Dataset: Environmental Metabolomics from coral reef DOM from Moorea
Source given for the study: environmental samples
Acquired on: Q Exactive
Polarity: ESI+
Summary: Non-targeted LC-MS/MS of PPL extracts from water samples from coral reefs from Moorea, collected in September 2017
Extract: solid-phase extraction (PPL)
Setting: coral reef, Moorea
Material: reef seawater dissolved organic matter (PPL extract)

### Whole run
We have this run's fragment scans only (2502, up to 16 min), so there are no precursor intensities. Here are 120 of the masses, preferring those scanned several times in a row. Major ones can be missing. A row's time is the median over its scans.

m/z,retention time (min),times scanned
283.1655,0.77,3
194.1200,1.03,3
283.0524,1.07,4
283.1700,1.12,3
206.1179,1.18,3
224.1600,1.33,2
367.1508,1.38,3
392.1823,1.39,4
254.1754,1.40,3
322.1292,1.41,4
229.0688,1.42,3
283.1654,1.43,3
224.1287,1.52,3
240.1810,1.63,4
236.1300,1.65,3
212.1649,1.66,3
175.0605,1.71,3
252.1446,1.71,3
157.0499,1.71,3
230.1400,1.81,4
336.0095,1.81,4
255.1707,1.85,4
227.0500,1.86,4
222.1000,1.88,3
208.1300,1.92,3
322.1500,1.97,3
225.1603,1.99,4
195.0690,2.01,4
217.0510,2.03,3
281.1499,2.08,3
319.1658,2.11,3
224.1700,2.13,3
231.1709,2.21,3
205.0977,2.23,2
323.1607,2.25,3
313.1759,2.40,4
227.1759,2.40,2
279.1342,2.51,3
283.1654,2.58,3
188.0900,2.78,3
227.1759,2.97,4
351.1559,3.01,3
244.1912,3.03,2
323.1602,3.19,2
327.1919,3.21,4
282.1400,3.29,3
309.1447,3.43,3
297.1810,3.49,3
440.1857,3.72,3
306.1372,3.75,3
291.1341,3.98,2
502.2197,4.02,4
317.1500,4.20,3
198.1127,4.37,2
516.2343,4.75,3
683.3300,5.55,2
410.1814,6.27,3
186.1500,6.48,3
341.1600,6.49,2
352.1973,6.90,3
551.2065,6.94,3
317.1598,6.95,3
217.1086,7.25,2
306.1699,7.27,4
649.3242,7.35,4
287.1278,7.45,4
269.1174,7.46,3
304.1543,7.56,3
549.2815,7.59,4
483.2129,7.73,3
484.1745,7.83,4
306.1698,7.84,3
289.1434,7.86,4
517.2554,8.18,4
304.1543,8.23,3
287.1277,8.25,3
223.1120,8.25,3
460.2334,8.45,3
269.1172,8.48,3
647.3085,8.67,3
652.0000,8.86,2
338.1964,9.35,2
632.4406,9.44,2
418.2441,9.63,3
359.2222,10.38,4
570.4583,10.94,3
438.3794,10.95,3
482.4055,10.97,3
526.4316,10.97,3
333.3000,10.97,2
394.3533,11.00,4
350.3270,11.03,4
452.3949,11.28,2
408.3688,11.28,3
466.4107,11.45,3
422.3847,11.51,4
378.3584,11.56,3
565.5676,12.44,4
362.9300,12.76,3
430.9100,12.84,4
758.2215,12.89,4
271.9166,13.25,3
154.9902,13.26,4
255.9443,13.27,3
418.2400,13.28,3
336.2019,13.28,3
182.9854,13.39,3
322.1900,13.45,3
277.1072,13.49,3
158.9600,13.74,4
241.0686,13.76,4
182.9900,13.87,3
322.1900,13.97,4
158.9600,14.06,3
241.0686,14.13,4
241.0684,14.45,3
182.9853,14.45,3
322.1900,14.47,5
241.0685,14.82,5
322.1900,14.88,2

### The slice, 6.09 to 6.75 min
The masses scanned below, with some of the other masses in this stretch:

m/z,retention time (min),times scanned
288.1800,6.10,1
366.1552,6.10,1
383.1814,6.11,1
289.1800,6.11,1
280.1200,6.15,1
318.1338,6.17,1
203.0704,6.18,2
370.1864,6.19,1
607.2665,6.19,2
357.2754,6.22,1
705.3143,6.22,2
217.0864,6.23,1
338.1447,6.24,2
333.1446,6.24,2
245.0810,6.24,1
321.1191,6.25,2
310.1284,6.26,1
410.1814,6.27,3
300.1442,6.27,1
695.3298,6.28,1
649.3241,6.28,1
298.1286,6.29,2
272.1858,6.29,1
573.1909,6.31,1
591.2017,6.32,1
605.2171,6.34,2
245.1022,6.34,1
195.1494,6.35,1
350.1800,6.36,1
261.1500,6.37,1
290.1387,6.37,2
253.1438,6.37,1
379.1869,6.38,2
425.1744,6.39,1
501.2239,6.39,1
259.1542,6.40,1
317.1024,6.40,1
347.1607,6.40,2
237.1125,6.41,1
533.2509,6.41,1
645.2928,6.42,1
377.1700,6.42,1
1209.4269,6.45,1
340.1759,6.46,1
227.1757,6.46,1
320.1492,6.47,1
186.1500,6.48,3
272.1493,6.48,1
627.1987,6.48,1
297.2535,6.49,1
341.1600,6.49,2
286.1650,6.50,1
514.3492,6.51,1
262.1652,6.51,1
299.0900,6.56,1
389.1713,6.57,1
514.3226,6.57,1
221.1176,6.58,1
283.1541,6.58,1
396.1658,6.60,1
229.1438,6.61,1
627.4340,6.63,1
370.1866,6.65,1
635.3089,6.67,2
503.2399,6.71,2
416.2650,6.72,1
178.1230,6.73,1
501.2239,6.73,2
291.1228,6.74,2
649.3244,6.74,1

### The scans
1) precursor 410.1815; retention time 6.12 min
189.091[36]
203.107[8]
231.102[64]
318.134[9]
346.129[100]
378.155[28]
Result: Peaks explained: 346.129 C18H20NO6+, 231.102 C14H15O3+. Ion formula C20H28NO8+; adduct and structure open.

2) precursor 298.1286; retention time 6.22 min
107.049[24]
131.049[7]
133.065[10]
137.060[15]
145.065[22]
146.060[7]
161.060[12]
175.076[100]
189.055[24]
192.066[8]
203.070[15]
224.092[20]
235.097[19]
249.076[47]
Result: Fragment formulas: 249.076 C13H13O5+, 175.076 C11H11O2+. Ion formula C14H20NO6+; adduct and structure open.

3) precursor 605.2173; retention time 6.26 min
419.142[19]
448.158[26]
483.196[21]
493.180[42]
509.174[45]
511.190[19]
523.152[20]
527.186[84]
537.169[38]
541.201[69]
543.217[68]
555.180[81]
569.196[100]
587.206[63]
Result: Precursor loses H2O to 587.206, 2 H2O to 569.196, CH2O2 + H2O to 541.201. Tentative formulas, best first: C23H38N2NaO15+ 0.14.

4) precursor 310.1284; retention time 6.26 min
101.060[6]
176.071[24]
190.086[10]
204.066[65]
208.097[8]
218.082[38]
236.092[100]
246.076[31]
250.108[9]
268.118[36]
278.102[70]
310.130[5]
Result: Assigned ions: 278.102 C14H16NO5+, 236.092 C12H14NO4+. Ion formula C15H20NO6+; adduct and structure open.

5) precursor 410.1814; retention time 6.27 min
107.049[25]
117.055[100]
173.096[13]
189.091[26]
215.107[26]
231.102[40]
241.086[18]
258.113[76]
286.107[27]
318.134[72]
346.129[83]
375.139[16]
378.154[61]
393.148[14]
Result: Precursor loses CH4O to 378.154. Ion formula probably C20H28NO8+. A better scan would help confirm this.

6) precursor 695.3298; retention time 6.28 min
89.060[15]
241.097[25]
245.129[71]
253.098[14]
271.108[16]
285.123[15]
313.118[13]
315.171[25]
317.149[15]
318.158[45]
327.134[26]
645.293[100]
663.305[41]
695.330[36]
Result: Precursor loses CH4O to 663.305. Low-mass fragments fit 89.060 C4H9O2+.

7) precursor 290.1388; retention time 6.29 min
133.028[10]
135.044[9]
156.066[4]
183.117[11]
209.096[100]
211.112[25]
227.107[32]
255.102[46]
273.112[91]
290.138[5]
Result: Likely formula C16H16O4 ([M+NH4]+, ion C16H20NO4+).

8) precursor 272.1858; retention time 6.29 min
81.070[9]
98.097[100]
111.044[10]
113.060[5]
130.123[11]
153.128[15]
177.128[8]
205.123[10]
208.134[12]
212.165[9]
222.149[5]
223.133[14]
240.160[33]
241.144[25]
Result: Precursor loses CH5N to 241.144, CH4O to 240.160. Assigned ions: 241.144 C13H21O4+, 240.160 C13H22NO3+, 153.128 C10H17O+, 98.097 C6H12N+. Likely formula C14H25NO4 ([M+H]+, ion C14H26NO4+).

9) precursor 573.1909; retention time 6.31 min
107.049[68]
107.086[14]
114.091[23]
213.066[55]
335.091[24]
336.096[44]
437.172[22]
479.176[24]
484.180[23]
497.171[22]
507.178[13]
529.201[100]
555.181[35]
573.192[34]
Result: Precursor loses H2O to 555.181, CO2 to 529.201. Tentative formulas, best first: C28H33N2O9S+ 0.66. Under C28H33N2O9S+: fragments: 555.181 C28H31N2O8S+, 529.201 C27H33N2O7S+, 479.176 C24H31O8S+, 213.066 C12H9N2O2+, 114.091 C6H12NO+, 107.049 C7H7O+.

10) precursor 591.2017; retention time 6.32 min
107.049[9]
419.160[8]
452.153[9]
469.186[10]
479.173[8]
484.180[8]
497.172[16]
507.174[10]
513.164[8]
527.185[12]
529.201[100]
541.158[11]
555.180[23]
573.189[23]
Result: Precursor loses 2 H2O to 555.180, CH2O2 + H2O to 527.185. Low-mass fragments fit 107.049 C7H7O+. Tentative formulas, best first: C28H35N2O10S+ 0.46.

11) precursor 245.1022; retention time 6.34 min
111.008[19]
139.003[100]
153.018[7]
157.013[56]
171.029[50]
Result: Assigned product ions: 171.029 C7H7O5+, 157.013 C6H5O5+, 111.008 C5H3O3+. Likely formula C11H16O6 ([M+H]+, ion C11H17O6+).

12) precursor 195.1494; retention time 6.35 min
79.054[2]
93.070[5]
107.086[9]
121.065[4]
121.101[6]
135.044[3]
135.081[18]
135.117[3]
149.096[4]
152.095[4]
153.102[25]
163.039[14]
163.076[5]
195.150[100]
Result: Assigned ions: 153.102 C8H13N2O+, 135.081 C9H11O+. Ion formula C11H19N2O+; adduct and structure open.

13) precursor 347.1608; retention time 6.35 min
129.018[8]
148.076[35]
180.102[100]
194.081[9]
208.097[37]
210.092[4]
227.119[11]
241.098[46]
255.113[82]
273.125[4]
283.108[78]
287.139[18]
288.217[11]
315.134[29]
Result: Precursor loses CH4O to 315.134, C2H4O2 to 287.139. Likely formula C18H22N2O5 ([M+H]+, ion C18H23N2O5+).

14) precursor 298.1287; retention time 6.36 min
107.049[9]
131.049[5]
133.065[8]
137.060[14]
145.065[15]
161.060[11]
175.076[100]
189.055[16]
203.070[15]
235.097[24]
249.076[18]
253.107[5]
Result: Assigned ions: 249.076 C13H13O5+, 235.097 C13H15O4+, 203.070 C12H11O3+, 189.055 C11H9O3+, 175.076 C11H11O2+, 145.065 C10H9O+. Ion formula C14H20NO6+; adduct and structure open.

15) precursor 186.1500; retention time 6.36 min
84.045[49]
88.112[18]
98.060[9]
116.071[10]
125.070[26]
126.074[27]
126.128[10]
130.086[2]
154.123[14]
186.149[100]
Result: Precursor loses CH4O to 154.123, C2H4O2 to 126.128. Assigned product ions: 154.123 C9H16NO+, 126.128 C8H16N+, 88.112 C5H14N+, 84.045 C4H6NO+. Likely formula C10H19NO2 ([M+H]+, ion C10H20NO2+).

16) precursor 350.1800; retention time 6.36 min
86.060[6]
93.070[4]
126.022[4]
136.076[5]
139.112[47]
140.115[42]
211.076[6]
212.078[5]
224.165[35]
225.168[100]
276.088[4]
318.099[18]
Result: Low-mass fragments fit 139.112 C9H15O+, 136.076 C8H10NO+, 86.060 C4H8NO+.

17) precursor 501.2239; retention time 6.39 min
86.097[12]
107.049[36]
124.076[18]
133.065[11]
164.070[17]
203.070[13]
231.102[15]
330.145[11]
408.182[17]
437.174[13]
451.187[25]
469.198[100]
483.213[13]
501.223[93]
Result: Precursor loses H2O to 483.213, CH4O to 469.198. Low-mass fragments fit 124.076 C7H10NO+, 107.049 C7H7O+, 86.097 C5H12N+.

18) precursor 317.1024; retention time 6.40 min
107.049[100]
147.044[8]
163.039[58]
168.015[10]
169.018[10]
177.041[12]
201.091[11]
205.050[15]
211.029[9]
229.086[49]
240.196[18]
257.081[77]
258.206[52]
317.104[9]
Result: Ion formula C17H17O6+; adduct and structure open.

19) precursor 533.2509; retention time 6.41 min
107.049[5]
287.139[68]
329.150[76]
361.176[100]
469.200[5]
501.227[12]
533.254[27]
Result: Unassigned.

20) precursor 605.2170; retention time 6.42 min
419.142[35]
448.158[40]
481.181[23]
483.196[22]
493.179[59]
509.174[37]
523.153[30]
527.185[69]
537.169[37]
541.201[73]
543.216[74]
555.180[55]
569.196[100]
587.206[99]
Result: Precursor loses H2O to 587.206, 2 H2O to 569.196, CH2O2 + H2O to 541.201. Tentative formulas, best first: C23H38N2NaO15+ 0.19.

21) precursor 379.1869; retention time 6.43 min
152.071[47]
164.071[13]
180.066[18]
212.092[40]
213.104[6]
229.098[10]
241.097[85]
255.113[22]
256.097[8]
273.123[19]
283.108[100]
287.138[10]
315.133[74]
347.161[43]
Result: Precursor loses CH4O to 347.161. Low-mass fragments fit 152.071 C8H10NO2+.

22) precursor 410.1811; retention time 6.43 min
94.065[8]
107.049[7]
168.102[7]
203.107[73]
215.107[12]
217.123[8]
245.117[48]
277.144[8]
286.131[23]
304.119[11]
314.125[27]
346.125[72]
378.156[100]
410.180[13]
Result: Precursor loses CH4O to 378.156. Ion formula probably C20H28NO8+.

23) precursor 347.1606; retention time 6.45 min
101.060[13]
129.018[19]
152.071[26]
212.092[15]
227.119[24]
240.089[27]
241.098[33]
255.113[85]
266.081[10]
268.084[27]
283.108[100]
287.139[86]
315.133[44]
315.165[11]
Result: Ion formula C18H23N2O5+; adduct and structure open.

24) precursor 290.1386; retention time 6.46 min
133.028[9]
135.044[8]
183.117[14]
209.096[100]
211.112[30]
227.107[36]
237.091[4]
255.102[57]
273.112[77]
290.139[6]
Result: Likely formula C16H16O4 ([M+NH4]+, ion C16H20NO4+).

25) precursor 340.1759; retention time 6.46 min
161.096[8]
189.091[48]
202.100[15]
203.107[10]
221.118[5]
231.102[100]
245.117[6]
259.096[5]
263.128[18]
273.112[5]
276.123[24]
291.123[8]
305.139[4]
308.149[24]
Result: Ion formula C17H26NO6+; adduct and structure open.

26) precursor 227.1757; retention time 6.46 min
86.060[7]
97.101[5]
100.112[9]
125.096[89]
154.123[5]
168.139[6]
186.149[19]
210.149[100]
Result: Ion formula C12H23N2O2+; adduct and structure open.

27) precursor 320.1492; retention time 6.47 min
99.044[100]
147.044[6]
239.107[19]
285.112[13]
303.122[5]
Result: Assigned ions: 285.112 C17H17O4+, 239.107 C16H15O2+, 147.044 C9H7O2+, 99.044 C5H7O2+. Ion formula probably C17H22NO5+.

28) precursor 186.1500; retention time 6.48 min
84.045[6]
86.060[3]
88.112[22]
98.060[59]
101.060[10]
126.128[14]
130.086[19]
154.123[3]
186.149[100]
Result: Assigned ions: 130.086 C6H12NO2+, 126.128 C8H16N+, 98.060 C5H8NO+, 88.112 C5H14N+. Likely formula C10H19NO2 ([M+H]+, ion C10H20NO2+).

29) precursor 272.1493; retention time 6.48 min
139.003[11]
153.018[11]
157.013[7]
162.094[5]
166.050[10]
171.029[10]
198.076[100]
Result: Ion formula probably C13H22NO5+.

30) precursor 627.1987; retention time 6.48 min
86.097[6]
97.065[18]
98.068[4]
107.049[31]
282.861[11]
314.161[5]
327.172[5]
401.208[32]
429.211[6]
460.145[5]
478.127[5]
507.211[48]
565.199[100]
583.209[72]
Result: Formula only (level 4): C32H32F2N2O7S, [M+H]+.

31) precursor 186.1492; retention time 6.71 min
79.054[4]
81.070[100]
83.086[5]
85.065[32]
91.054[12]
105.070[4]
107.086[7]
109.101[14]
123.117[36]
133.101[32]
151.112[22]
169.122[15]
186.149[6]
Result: Ion formula C10H20NO2+; adduct and structure open.

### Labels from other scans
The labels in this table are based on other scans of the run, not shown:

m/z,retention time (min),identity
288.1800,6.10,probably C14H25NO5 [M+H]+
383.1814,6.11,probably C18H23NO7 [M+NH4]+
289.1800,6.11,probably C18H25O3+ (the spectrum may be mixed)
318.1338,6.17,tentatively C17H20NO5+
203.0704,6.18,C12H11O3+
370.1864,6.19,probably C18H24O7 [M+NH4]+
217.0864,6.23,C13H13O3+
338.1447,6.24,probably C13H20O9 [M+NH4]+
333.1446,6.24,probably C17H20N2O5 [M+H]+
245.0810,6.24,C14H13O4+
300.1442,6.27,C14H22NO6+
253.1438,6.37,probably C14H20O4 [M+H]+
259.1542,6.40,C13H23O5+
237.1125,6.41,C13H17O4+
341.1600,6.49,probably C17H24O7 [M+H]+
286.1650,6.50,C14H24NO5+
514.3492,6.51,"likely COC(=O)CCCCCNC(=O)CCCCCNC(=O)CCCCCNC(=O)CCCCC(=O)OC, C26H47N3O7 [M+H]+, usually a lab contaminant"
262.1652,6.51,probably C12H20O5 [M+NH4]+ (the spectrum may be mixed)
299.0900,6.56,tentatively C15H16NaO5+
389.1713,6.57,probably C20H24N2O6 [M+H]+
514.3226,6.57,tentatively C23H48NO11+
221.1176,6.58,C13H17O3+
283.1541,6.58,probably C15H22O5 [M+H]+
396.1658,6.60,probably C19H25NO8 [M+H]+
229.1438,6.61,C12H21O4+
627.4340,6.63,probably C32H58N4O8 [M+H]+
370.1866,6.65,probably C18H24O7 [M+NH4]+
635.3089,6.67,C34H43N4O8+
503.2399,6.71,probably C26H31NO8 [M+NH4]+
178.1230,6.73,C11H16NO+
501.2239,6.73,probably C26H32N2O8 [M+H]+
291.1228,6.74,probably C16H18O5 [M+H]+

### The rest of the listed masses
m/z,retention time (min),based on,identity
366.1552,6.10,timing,probably [M+H]+ of the molecule that gives 383.1814 (C18H23NO7)
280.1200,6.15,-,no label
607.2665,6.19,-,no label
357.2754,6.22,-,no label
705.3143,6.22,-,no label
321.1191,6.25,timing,probably [M+H]+ of the molecule that gives 338.1447 (C13H20O9)
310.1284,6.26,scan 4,C15H20NO6+
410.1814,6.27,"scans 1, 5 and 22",C20H28NO8+
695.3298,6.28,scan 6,no label
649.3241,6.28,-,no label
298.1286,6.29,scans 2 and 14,C14H20NO6+
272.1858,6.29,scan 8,probably C14H25NO4 [M+H]+
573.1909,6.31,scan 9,no label
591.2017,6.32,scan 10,no label
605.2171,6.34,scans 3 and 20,no label
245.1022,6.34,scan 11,probably C11H16O6 [M+H]+
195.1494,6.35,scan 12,C11H19N2O+
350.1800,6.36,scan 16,no label
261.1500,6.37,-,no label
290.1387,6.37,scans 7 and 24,probably C16H16O4 [M+NH4]+
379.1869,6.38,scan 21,no label
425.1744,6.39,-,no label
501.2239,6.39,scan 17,no label
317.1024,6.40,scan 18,C17H17O6+
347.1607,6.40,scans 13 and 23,probably C18H22N2O5 [M+H]+
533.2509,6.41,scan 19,no label
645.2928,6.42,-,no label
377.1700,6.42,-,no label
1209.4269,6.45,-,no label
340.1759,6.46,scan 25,C17H26NO6+
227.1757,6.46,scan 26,C12H23N2O2+
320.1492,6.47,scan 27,tentatively C17H22NO5+
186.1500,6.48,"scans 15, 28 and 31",probably C10H19NO2 [M+H]+
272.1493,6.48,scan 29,tentatively C13H22NO5+
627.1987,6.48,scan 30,probably C32H32F2N2O7S [M+H]+
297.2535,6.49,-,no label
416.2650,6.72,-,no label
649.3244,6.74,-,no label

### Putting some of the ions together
- At 6.11 min, 2 masses probably come from one molecule, C18H23NO7: 383.1814 [M+NH4]+ and 366.1552 [M+H]+.
- At 6.24 min, 2 masses probably come from one molecule, C13H20O9: 338.1447 [M+NH4]+ and 321.1191 [M+H]+.